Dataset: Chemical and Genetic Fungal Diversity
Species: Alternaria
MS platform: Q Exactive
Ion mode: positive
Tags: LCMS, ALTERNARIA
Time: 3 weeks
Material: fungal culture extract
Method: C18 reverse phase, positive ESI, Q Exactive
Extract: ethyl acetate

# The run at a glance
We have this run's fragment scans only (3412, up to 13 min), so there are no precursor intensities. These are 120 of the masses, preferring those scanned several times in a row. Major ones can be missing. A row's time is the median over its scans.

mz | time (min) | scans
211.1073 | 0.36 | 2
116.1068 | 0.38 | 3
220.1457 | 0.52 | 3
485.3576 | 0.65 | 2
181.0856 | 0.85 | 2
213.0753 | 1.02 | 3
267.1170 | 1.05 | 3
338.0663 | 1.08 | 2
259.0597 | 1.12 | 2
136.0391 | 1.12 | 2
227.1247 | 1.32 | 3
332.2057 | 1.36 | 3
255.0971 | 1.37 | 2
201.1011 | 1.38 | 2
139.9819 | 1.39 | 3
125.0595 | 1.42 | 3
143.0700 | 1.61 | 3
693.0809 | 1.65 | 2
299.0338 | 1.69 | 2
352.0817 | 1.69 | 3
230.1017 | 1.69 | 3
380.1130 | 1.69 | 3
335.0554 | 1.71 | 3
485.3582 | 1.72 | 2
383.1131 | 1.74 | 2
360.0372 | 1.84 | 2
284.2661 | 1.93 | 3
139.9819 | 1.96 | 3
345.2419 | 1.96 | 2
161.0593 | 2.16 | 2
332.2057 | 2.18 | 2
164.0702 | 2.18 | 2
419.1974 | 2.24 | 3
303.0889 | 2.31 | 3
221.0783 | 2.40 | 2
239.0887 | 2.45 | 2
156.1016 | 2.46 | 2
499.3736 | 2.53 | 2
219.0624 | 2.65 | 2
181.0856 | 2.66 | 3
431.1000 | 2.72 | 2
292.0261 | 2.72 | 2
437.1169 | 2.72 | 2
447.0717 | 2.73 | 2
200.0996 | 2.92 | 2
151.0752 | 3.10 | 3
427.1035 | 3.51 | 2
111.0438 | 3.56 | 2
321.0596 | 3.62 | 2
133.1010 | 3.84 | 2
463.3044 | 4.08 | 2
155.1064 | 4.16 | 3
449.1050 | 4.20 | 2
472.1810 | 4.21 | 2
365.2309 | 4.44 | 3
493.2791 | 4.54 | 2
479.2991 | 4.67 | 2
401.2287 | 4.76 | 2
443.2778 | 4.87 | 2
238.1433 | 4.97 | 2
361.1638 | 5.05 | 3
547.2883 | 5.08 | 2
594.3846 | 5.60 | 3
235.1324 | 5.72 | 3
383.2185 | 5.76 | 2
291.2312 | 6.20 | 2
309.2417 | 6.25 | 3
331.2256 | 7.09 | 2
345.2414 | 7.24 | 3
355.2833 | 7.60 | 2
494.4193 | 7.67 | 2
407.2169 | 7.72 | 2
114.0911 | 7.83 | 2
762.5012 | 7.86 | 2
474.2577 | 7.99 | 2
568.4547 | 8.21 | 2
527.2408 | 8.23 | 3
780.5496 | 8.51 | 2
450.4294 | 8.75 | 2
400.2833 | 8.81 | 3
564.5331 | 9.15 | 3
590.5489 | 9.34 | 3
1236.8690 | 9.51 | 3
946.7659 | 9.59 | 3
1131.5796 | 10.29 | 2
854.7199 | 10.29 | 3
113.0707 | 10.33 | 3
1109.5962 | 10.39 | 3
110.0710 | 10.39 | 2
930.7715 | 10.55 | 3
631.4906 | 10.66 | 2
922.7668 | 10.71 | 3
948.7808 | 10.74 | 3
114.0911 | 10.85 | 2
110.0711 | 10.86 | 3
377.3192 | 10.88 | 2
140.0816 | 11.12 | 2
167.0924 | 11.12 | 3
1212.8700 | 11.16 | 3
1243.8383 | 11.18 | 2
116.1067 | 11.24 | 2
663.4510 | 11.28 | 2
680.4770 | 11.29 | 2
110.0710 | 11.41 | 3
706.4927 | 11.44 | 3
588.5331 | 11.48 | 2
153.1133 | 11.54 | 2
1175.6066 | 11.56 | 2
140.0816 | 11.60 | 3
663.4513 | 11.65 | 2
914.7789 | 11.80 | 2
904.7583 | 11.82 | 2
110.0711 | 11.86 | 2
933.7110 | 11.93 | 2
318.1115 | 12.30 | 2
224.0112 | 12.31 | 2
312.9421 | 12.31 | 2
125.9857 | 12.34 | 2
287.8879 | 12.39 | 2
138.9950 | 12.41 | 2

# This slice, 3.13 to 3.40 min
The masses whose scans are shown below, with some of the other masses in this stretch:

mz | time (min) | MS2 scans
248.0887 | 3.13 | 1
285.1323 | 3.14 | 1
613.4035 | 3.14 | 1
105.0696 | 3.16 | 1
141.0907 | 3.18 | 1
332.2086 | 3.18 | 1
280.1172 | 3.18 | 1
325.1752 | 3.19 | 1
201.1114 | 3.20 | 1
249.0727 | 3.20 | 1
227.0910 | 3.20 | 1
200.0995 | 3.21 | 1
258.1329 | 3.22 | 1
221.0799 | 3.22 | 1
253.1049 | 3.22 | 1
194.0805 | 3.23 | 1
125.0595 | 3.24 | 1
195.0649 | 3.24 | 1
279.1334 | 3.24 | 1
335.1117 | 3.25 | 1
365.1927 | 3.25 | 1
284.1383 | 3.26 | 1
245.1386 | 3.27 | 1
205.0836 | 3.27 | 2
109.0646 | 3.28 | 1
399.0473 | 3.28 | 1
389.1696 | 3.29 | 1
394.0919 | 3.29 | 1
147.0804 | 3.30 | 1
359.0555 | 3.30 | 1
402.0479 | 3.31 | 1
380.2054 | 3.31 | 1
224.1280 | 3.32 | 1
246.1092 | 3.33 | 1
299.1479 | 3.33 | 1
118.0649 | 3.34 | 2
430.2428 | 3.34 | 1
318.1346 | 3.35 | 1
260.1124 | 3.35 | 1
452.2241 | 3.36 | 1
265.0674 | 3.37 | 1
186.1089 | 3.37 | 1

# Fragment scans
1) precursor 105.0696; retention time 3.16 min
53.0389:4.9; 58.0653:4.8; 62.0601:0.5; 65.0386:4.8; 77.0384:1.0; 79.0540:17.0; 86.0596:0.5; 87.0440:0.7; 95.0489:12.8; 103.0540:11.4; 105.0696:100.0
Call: Composition C8H9+; not identified further.

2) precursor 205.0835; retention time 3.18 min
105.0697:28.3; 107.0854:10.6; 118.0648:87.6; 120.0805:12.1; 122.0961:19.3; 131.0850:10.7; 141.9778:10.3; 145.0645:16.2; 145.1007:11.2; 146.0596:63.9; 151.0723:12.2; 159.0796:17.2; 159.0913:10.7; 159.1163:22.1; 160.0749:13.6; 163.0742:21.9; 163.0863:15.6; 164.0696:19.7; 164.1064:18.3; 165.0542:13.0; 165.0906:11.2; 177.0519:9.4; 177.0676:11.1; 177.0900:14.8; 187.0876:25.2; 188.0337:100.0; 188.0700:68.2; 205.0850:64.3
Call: Losses from the precursor: C2H2O to 163.0742. Small ions: 160.0749 C10H10NO+, 159.0913 C10H11N2+, 159.0796 C11H11O+, 145.1007 C11H13+, 131.0850 C10H11+, 107.0854 C8H11+, 105.0697 C8H9+. No confident formula. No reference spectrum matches.

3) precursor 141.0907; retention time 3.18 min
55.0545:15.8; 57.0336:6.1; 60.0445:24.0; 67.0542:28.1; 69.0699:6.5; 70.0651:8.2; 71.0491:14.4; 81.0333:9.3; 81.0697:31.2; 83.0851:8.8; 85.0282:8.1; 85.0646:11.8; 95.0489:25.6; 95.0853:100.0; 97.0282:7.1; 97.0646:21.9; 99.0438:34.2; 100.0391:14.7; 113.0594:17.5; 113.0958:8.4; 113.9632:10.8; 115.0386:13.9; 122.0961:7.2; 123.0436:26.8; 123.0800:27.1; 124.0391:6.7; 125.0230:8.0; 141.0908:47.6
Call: Composition C8H13O2+; not identified further.
Assigned peaks: 55.0545 C4H7+ (loss of C4H6O2) | 57.0336 C3H5O+ (loss of C5H8O) | 67.0542 C5H7+ (loss of C3H6O2) | 69.0699 C5H9+ (loss of C3H4O2) | 71.0491 C4H7O+ (loss of C4H6O) | 81.0333 C5H5O+ (loss of C3H8O) | 81.0697 C6H9+ (loss of C2H4O2) | 83.0851 C6H11+ (loss of C2H2O2) | 85.0282 C4H5O2+ (loss of C4H8) | 85.0646 C5H9O+ (loss of C3H4O) | 95.0489 C6H7O+ (loss of C2H6O) | 95.0853 C7H11+ (loss of CH2O2) | 97.0282 C5H5O2+ (loss of C3H8) | 97.0646 C6H9O+ (loss of C2H4O) | 99.0438 C5H7O2+ (loss of C3H6) | 113.0594 C6H9O2+ (loss of C2H4) | 113.0958 C7H13O+ (loss of CO) | 123.0800 C8H11O+ (loss of H2O) | 141.0908 C8H13O2+ precursor

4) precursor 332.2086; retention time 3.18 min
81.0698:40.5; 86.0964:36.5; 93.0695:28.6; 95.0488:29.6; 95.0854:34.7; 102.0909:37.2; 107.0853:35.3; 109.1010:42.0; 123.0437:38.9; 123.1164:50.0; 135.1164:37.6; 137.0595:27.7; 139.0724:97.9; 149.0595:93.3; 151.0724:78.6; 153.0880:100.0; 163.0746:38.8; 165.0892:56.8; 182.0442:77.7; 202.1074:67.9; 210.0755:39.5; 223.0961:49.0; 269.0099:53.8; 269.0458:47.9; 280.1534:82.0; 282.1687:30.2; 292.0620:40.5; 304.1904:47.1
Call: Small ions: 135.1164 C10H15+, 123.1164 C9H15+, 123.0437 C7H7O2+, 109.1010 C8H13+, 107.0853 C8H11+, 102.0909 C5H12NO+, 95.0854 C7H11+, 95.0488 C6H7O+, 93.0695 C7H9+, 86.0964 C5H12N+, 81.0698 C6H9+. No confident formula. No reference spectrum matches.

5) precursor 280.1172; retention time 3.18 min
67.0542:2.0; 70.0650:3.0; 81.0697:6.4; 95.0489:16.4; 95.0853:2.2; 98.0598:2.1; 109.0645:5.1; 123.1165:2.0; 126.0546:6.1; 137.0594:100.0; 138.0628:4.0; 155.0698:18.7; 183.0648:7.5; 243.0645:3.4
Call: Composition C14H18NO5+; not identified further.
Assigned peaks: 81.0697 C6H9+ | 95.0489 C6H7O+ | 109.0645 C7H9O+ | 126.0546 C6H8NO2+ | 137.0594 C8H9O2+ | 155.0698 C8H11O3+ | 183.0648 C9H11O4+ (loss of C5H7NO)

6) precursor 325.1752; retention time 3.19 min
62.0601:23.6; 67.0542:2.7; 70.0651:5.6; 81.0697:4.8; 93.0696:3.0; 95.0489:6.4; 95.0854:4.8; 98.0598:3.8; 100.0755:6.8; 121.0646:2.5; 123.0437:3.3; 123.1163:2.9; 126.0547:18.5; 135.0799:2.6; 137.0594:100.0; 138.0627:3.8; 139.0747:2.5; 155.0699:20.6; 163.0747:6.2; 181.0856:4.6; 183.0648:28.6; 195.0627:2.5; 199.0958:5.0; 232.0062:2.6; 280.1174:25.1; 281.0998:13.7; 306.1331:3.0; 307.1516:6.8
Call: Tentative composition C16H25N2O5+. This scan alone may not settle the call.
Assigned peaks: 62.0601 C2H8NO+ | 70.0651 C4H8N+ | 81.0697 C6H9+ | 95.0489 C6H7O+ | 95.0854 C7H11+ | 100.0755 C5H10NO+ | 126.0547 C6H8NO2+ | 137.0594 C8H9O2+ | 155.0699 C8H11O3+ | 163.0747 C10H11O2+ | 181.0856 C10H13O3+ | 183.0648 C9H11O4+ | 199.0958 C10H15O4+ | 280.1174 C14H18NO5+ (loss of C2H7N)

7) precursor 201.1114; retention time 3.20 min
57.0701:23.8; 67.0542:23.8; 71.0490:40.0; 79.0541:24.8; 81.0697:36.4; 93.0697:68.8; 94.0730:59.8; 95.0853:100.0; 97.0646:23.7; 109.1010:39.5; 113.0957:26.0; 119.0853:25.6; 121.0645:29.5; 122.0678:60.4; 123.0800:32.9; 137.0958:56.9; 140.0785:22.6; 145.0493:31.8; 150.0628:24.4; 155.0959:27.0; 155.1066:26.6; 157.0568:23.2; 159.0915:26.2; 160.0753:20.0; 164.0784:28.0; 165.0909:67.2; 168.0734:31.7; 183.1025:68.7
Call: Likely formula C10H16O4 ([M+H]+, ion C10H17O4+).
Assigned peaks: 57.0701 C4H9+ | 67.0542 C5H7+ | 71.0490 C4H7O+ | 79.0541 C6H7+ | 81.0697 C6H9+ | 93.0697 C7H9+ | 95.0853 C7H11+ | 97.0646 C6H9O+ | 109.1010 C8H13+ (loss of C2H4O4) | 113.0957 C7H13O+ (loss of C3H4O3) | 119.0853 C9H11+ | 121.0645 C8H9O+ | 123.0800 C8H11O+ (loss of C2H6O3) | 137.0958 C9H13O+ (loss of CH2O2 + H2O) | 145.0493 C6H9O4+ (loss of C4H8) | 155.1066 C9H15O2+ (loss of CH2O2) | 165.0909 C10H13O2+ (loss of 2 H2O)

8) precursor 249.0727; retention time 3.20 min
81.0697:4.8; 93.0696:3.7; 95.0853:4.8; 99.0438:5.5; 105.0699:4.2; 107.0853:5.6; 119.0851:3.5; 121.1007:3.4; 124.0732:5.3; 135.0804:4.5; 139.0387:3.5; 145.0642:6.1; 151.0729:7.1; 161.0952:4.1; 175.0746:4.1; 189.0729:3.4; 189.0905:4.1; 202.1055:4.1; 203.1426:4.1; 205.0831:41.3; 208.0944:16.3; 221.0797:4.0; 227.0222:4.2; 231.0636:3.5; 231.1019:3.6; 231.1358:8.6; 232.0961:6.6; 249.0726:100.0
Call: Likely formula C11H14O5 ([M+Na]+, ion C11H14NaO5+).
Assigned peaks: 81.0697 C6H9+ | 93.0696 C7H9+ | 95.0853 C7H11+ | 99.0438 C5H7O2+ | 105.0699 C8H9+ | 107.0853 C8H11+ | 119.0851 C9H11+ | 135.0804 C9H11O+ | 139.0387 C7H7O3+ | 145.0642 C10H9O+ | 151.0729 C7H12NaO2+ (loss of C4H2O3) | 175.0746 C11H11O2+ | 205.0831 C10H14NaO3+ (loss of CO2) | 249.0726 C11H14NaO5+ precursor

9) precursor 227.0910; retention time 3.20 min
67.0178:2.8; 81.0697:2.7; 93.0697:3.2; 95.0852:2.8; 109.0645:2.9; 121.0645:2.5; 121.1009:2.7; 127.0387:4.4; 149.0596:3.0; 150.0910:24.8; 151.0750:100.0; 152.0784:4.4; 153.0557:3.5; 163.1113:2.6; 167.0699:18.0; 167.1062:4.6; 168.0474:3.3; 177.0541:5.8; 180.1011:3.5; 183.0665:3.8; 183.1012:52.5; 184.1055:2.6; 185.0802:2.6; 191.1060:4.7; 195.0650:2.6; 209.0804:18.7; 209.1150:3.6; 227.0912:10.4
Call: Appears at about the same time as scan 8, and together they fit one molecule, C11H14O5, as [M+Na]+ there and [M+H]+ here. The ion is then C11H15O5+.
Assigned peaks: 127.0387 C6H7O3+ | 151.0750 C9H11O2+ (loss of C2H4O3) | 167.0699 C9H11O3+ (loss of C2H4O2) | 177.0541 C10H9O3+ | 183.1012 C10H15O3+ (loss of CO2) | 209.0804 C11H13O4+ (loss of H2O) | 227.0912 C11H15O5+ precursor
Possible structures for C11H14O5 [M+H]+ (probability): COC1=CC(=O)OC2(C)OCC(C)C(O)=C12: 0.07 | Sarracenin, COC(=O)C1=COC2OC3CC1C2C(C)O3: 0.03 | COC(=O)C1=COC2OC3OC(C)CC2C13: 0.03 | none of these: 0.87

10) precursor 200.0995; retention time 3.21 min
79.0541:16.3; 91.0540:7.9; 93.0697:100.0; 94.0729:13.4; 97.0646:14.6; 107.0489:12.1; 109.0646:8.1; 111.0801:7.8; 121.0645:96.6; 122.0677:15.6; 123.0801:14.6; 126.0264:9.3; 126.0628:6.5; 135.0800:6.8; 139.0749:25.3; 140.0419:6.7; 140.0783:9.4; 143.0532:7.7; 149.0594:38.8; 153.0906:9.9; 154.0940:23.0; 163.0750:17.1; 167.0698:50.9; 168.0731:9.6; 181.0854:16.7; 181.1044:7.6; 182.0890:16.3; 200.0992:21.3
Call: Likely formula C10H14O4 ([M+H]+, ion C10H15O4+). The selected precursor is its M+1 isotope peak.

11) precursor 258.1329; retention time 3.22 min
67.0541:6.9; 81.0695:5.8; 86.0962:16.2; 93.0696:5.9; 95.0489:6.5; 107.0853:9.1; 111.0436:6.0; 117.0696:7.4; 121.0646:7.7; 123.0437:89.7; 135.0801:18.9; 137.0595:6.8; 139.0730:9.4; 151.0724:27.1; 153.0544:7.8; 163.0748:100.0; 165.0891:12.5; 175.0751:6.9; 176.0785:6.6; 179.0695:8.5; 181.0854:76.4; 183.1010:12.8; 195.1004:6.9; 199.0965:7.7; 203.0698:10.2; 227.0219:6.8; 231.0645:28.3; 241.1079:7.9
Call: Likely formula C12H16O5 ([M+NH4]+, ion C12H20NO5+).
Assigned peaks: 67.0541 C5H7+ | 81.0695 C6H9+ | 93.0696 C7H9+ | 95.0489 C6H7O+ | 107.0853 C8H11+ | 111.0436 C6H7O2+ | 117.0696 C9H9+ | 121.0646 C8H9O+ | 123.0437 C7H7O2+ | 135.0801 C9H11O+ | 137.0595 C8H9O2+ | 153.0544 C8H9O3+ | 163.0748 C10H11O2+ | 175.0751 C11H11O2+ | 179.0695 C10H11O3+ | 181.0854 C10H13O3+ (loss of C2H7NO2) | 183.1010 C10H15O3+ (loss of C2H5NO2) | 195.1004 C11H15O3+ (loss of CH5NO2) | 199.0965 C10H15O4+ (loss of C2H5NO)

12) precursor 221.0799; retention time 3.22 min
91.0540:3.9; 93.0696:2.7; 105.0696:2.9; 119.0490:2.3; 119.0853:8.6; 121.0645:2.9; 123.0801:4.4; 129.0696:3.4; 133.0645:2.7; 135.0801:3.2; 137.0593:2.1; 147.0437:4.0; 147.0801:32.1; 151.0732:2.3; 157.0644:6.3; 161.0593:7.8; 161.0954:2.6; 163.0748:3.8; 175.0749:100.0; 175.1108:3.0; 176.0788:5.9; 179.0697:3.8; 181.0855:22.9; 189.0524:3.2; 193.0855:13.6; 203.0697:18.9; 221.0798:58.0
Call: Composition C12H13O4+; not identified further.
Assigned peaks: 119.0853 C9H11+ | 123.0801 C8H11O+ (loss of C4H2O3) | 147.0801 C10H11O+ (loss of C2H2O3) | 157.0644 C11H9O+ (loss of CH2O2 + H2O) | 161.0593 C10H9O2+ (loss of C2H4O2) | 175.0749 C11H11O2+ (loss of CH2O2) | 193.0855 C11H13O3+ (loss of CO) | 203.0697 C12H11O3+ (loss of H2O) | 221.0798 C12H13O4+ precursor

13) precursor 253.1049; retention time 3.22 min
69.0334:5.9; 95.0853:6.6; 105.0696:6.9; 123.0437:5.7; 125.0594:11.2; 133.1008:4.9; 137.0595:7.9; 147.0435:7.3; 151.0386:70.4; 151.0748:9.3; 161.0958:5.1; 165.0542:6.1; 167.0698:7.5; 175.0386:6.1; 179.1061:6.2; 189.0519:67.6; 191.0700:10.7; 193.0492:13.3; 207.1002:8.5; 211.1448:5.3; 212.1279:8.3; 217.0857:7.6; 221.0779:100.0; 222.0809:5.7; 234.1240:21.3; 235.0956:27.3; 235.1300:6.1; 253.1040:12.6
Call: Tentative composition C11H18NaO5+. Another ion of the same compound would help confirm this.
Assigned peaks: 69.0334 C4H5O+ | 95.0853 C7H11+ | 105.0696 C8H9+ | 123.0437 C7H7O2+ | 125.0594 C7H9O2+ | 133.1008 C10H13+ | 137.0595 C8H9O2+ | 147.0435 C9H7O2+ | 151.0386 C8H7O3+ | 151.0748 C9H11O2+ | 161.0958 C11H13O+ | 165.0542 C9H9O3+ | 167.0698 C9H11O3+ | 179.1061 C11H15O2+ | 221.0779 C10H14NaO4+ (loss of CH4O) | 253.1040 C11H18NaO5+ precursor

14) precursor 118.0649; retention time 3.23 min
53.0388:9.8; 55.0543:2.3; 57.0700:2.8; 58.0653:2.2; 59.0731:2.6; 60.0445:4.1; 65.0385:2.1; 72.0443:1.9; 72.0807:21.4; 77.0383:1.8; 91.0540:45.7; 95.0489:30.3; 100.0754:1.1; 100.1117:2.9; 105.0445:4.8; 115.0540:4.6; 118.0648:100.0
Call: Composition C8H8N+; not identified further.

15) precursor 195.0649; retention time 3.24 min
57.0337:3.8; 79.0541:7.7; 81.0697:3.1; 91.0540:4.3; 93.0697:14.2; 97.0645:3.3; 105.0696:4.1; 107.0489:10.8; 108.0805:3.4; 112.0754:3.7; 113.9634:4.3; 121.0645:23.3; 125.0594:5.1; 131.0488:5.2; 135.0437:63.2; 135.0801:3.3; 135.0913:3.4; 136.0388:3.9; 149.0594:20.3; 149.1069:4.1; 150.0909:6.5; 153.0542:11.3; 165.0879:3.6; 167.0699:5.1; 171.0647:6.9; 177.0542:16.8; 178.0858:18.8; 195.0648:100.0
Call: Composition C10H11O4+; not identified further.
Assigned peaks: 57.0337 C3H5O+ | 79.0541 C6H7+ | 81.0697 C6H9+ | 91.0540 C7H7+ | 93.0697 C7H9+ | 97.0645 C6H9O+ (loss of C4H2O3) | 105.0696 C8H9+ (loss of C2H2O4) | 107.0489 C7H7O+ (loss of C3H4O3) | 121.0645 C8H9O+ (loss of C2H2O3) | 125.0594 C7H9O2+ (loss of C3H2O2) | 131.0488 C9H7O+ (loss of CH2O2 + H2O) | 135.0437 C8H7O2+ (loss of C2H4O2) | 149.0594 C9H9O2+ (loss of CH2O2) | 153.0542 C8H9O3+ (loss of C2H2O) | 167.0699 C9H11O3+ (loss of CO) | 177.0542 C10H9O3+ (loss of H2O) | 195.0648 C10H11O4+ precursor

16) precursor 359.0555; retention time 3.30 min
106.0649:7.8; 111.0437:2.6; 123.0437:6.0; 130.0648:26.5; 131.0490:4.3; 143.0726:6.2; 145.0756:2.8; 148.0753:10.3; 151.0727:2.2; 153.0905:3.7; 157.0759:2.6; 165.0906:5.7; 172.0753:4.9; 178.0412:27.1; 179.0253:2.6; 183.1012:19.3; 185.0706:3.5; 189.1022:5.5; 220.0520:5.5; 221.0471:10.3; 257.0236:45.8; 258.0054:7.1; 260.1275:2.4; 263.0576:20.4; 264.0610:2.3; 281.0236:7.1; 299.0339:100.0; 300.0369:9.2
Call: Likely formula C15H16Cl2N2O4 ([M+H]+, ion C15H17Cl2N2O4+).
Assigned peaks: 106.0649 C7H8N+ | 123.0437 C7H7O2+ | 130.0648 C9H8N+ | 131.0490 C9H7O+ | 148.0753 C9H10NO+ | 165.0906 C10H13O2+ | 172.0753 C11H10NO+ | 178.0412 C10H9ClN+ | 183.1012 C10H15O3+ | 189.1022 C11H13N2O+ | 220.0520 C12H11ClNO+ | 221.0471 C11H10ClN2O+ | 257.0236 C11H11Cl2N2O+ | 263.0576 C13H12ClN2O2+ (loss of C2H5ClO2) | 281.0236 C13H11Cl2N2O+ (loss of C2H6O3) | 299.0339 C13H13Cl2N2O2+ (loss of C2H4O2)

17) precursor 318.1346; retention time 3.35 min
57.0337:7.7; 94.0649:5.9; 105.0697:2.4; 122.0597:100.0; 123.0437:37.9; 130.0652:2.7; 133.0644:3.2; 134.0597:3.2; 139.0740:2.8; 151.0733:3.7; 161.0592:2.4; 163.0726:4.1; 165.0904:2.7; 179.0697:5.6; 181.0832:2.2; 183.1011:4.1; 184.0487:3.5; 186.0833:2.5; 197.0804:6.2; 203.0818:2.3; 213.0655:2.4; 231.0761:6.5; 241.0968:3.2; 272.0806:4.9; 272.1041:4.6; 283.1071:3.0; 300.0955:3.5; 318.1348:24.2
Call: Small ions: 123.0437 C7H7O2+, 122.0597 C7H8NO+, 94.0649 C6H8N+, 57.0337 C3H5O+. No confident formula. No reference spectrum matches.

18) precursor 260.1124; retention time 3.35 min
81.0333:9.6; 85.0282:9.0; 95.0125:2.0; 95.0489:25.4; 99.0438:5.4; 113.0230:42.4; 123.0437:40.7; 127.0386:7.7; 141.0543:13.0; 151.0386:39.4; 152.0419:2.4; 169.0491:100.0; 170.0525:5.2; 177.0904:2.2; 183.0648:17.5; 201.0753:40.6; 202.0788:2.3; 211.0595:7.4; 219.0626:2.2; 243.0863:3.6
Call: Composition C11H18NO6+; not identified further.
Assigned peaks: 81.0333 C5H5O+ | 85.0282 C4H5O2+ | 95.0489 C6H7O+ | 99.0438 C5H7O2+ | 113.0230 C5H5O3+ | 123.0437 C7H7O2+ | 127.0386 C6H7O3+ | 141.0543 C7H9O3+ | 151.0386 C8H7O3+ | 169.0491 C8H9O4+ (loss of C3H9NO2) | 183.0648 C9H11O4+ (loss of C2H7NO2) | 201.0753 C9H13O5+ (loss of C2H5NO) | 211.0595 C10H11O5+

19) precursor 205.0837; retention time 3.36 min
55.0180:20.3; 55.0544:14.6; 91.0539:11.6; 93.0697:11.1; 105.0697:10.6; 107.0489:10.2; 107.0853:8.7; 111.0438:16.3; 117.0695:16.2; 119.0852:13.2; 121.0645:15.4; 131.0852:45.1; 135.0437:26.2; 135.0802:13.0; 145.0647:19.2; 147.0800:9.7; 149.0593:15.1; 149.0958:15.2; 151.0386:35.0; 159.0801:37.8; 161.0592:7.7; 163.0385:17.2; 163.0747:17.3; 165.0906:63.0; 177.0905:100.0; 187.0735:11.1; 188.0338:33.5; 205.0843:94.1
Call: Losses from the precursor: H2O to 187.0735. Small ions: 149.0958 C10H13O+, 135.0802 C9H11O+, 131.0852 C10H11+, 121.0645 C8H9O+, 119.0852 C9H11+, 117.0695 C9H9+, 111.0438 C6H7O2+, 107.0853 C8H11+, 107.0489 C7H7O+, 105.0697 C8H9+, 93.0697 C7H9+, 91.0539 C7H7+, 55.0544 C4H7+, 55.0180 C3H3O+. No confident formula. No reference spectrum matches.

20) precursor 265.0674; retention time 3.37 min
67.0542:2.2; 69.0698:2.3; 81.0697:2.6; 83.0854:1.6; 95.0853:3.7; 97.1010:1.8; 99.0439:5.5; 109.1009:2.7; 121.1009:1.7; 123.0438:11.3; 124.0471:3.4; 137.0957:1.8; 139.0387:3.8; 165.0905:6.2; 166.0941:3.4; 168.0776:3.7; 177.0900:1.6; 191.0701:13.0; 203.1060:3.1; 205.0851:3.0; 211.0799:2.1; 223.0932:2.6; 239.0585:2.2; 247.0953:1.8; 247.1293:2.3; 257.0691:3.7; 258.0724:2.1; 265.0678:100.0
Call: Likely formula C11H14O6 ([M+Na]+, ion C11H14NaO6+). Another ion of the same compound would help confirm this.
Assigned peaks: 67.0542 C5H7+ | 69.0698 C5H9+ | 81.0697 C6H9+ | 83.0854 C6H11+ | 95.0853 C7H11+ | 97.1010 C7H13+ | 99.0439 C5H7O2+ | 109.1009 C8H13+ | 123.0438 C7H7O2+ | 137.0957 C9H13O+ | 139.0387 C7H7O3+ | 168.0776 C9H12O3+• | 191.0701 C11H11O3+ | 265.0678 C11H14NaO6+ precursor

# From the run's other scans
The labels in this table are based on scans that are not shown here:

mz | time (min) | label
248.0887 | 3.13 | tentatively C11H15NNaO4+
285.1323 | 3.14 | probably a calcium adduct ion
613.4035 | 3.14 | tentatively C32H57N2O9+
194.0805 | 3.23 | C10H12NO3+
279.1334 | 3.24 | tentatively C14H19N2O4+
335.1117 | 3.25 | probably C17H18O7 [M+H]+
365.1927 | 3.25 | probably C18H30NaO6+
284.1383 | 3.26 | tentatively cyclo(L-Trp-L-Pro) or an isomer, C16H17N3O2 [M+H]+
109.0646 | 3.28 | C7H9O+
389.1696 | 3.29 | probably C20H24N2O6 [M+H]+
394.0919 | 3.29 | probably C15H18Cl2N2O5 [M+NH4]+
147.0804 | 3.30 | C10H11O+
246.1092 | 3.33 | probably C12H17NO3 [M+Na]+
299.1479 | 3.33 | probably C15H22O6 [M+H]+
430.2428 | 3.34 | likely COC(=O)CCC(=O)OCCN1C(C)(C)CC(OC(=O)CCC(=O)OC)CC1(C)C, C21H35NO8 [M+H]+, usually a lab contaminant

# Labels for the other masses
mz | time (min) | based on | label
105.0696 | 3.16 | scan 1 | probably C8H9+
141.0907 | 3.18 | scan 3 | C8H13O2+
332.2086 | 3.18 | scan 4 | unassigned
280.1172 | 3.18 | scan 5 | C14H18NO5+
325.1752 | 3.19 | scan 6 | tentatively C16H25N2O5+
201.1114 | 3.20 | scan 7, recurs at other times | probably C10H16O4 [M+H]+ (perhaps background, or a peak's tail)
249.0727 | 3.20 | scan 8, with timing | probably [M+Na]+ of the molecule that gives 227.0910 (C11H14O5)
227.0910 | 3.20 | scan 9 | probably C11H14O5 [M+H]+
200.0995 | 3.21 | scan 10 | perhaps an isotope peak of C10H15O4+
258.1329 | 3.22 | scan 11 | probably C12H16O5 [M+NH4]+
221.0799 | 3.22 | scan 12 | C12H13O4+
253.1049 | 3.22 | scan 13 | tentatively C11H18NaO5+
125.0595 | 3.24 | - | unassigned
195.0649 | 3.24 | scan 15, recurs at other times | C10H11O4+ (perhaps background, or a peak's tail)
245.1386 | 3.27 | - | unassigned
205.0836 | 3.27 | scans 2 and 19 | unassigned
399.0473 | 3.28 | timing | probably [M+Na]+ of the molecule that gives 394.0919 (C15H18Cl2N2O5)
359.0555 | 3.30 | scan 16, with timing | probably [M+H-H2O]+ of the molecule that gives 394.0919 (C15H18Cl2N2O5)
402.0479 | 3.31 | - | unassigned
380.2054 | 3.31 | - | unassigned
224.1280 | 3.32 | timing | probably [M+H]+ of the molecule that gives 246.1092 (C12H17NO3)
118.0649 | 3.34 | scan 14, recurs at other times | probably C8H8N+ (perhaps background, or a peak's tail)
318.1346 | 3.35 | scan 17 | unassigned
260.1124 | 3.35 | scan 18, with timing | probably [M+NH4]+ of the molecule that gives 265.0674 (C11H14O6)
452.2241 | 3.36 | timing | probably [M+Na]+ of the molecule that gives 430.2428 (C21H35NO8), usually a lab contaminant
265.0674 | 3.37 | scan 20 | probably C11H14O6 [M+Na]+
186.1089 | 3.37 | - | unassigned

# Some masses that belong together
- At 3.20 min, 2 masses probably come from one molecule, C11H14O5: 227.0910 [M+H]+ and 249.0727 [M+Na]+.
- At 3.29 min, 3 masses probably come from one molecule, C15H18Cl2N2O5: 394.0919 [M+NH4]+, 399.0473 [M+Na]+ and 359.0555 [M+H-H2O]+.
- At 3.33 min, 2 masses probably come from one molecule, C12H17NO3: 246.1092 [M+Na]+ and 224.1280 [M+H]+.
- At 3.34 min, 2 masses probably come from one molecule, likely COC(=O)CCC(=O)OCCN1C(C)(C)CC(OC(=O)CCC(=O)OC)CC1(C)C (C21H35NO8), usually a lab contaminant: 430.2428 [M+H]+ and 452.2241 [M+Na]+.
- At 3.37 min, 2 masses probably come from one molecule, C11H14O6: 265.0674 [M+Na]+ and 260.1124 [M+NH4]+.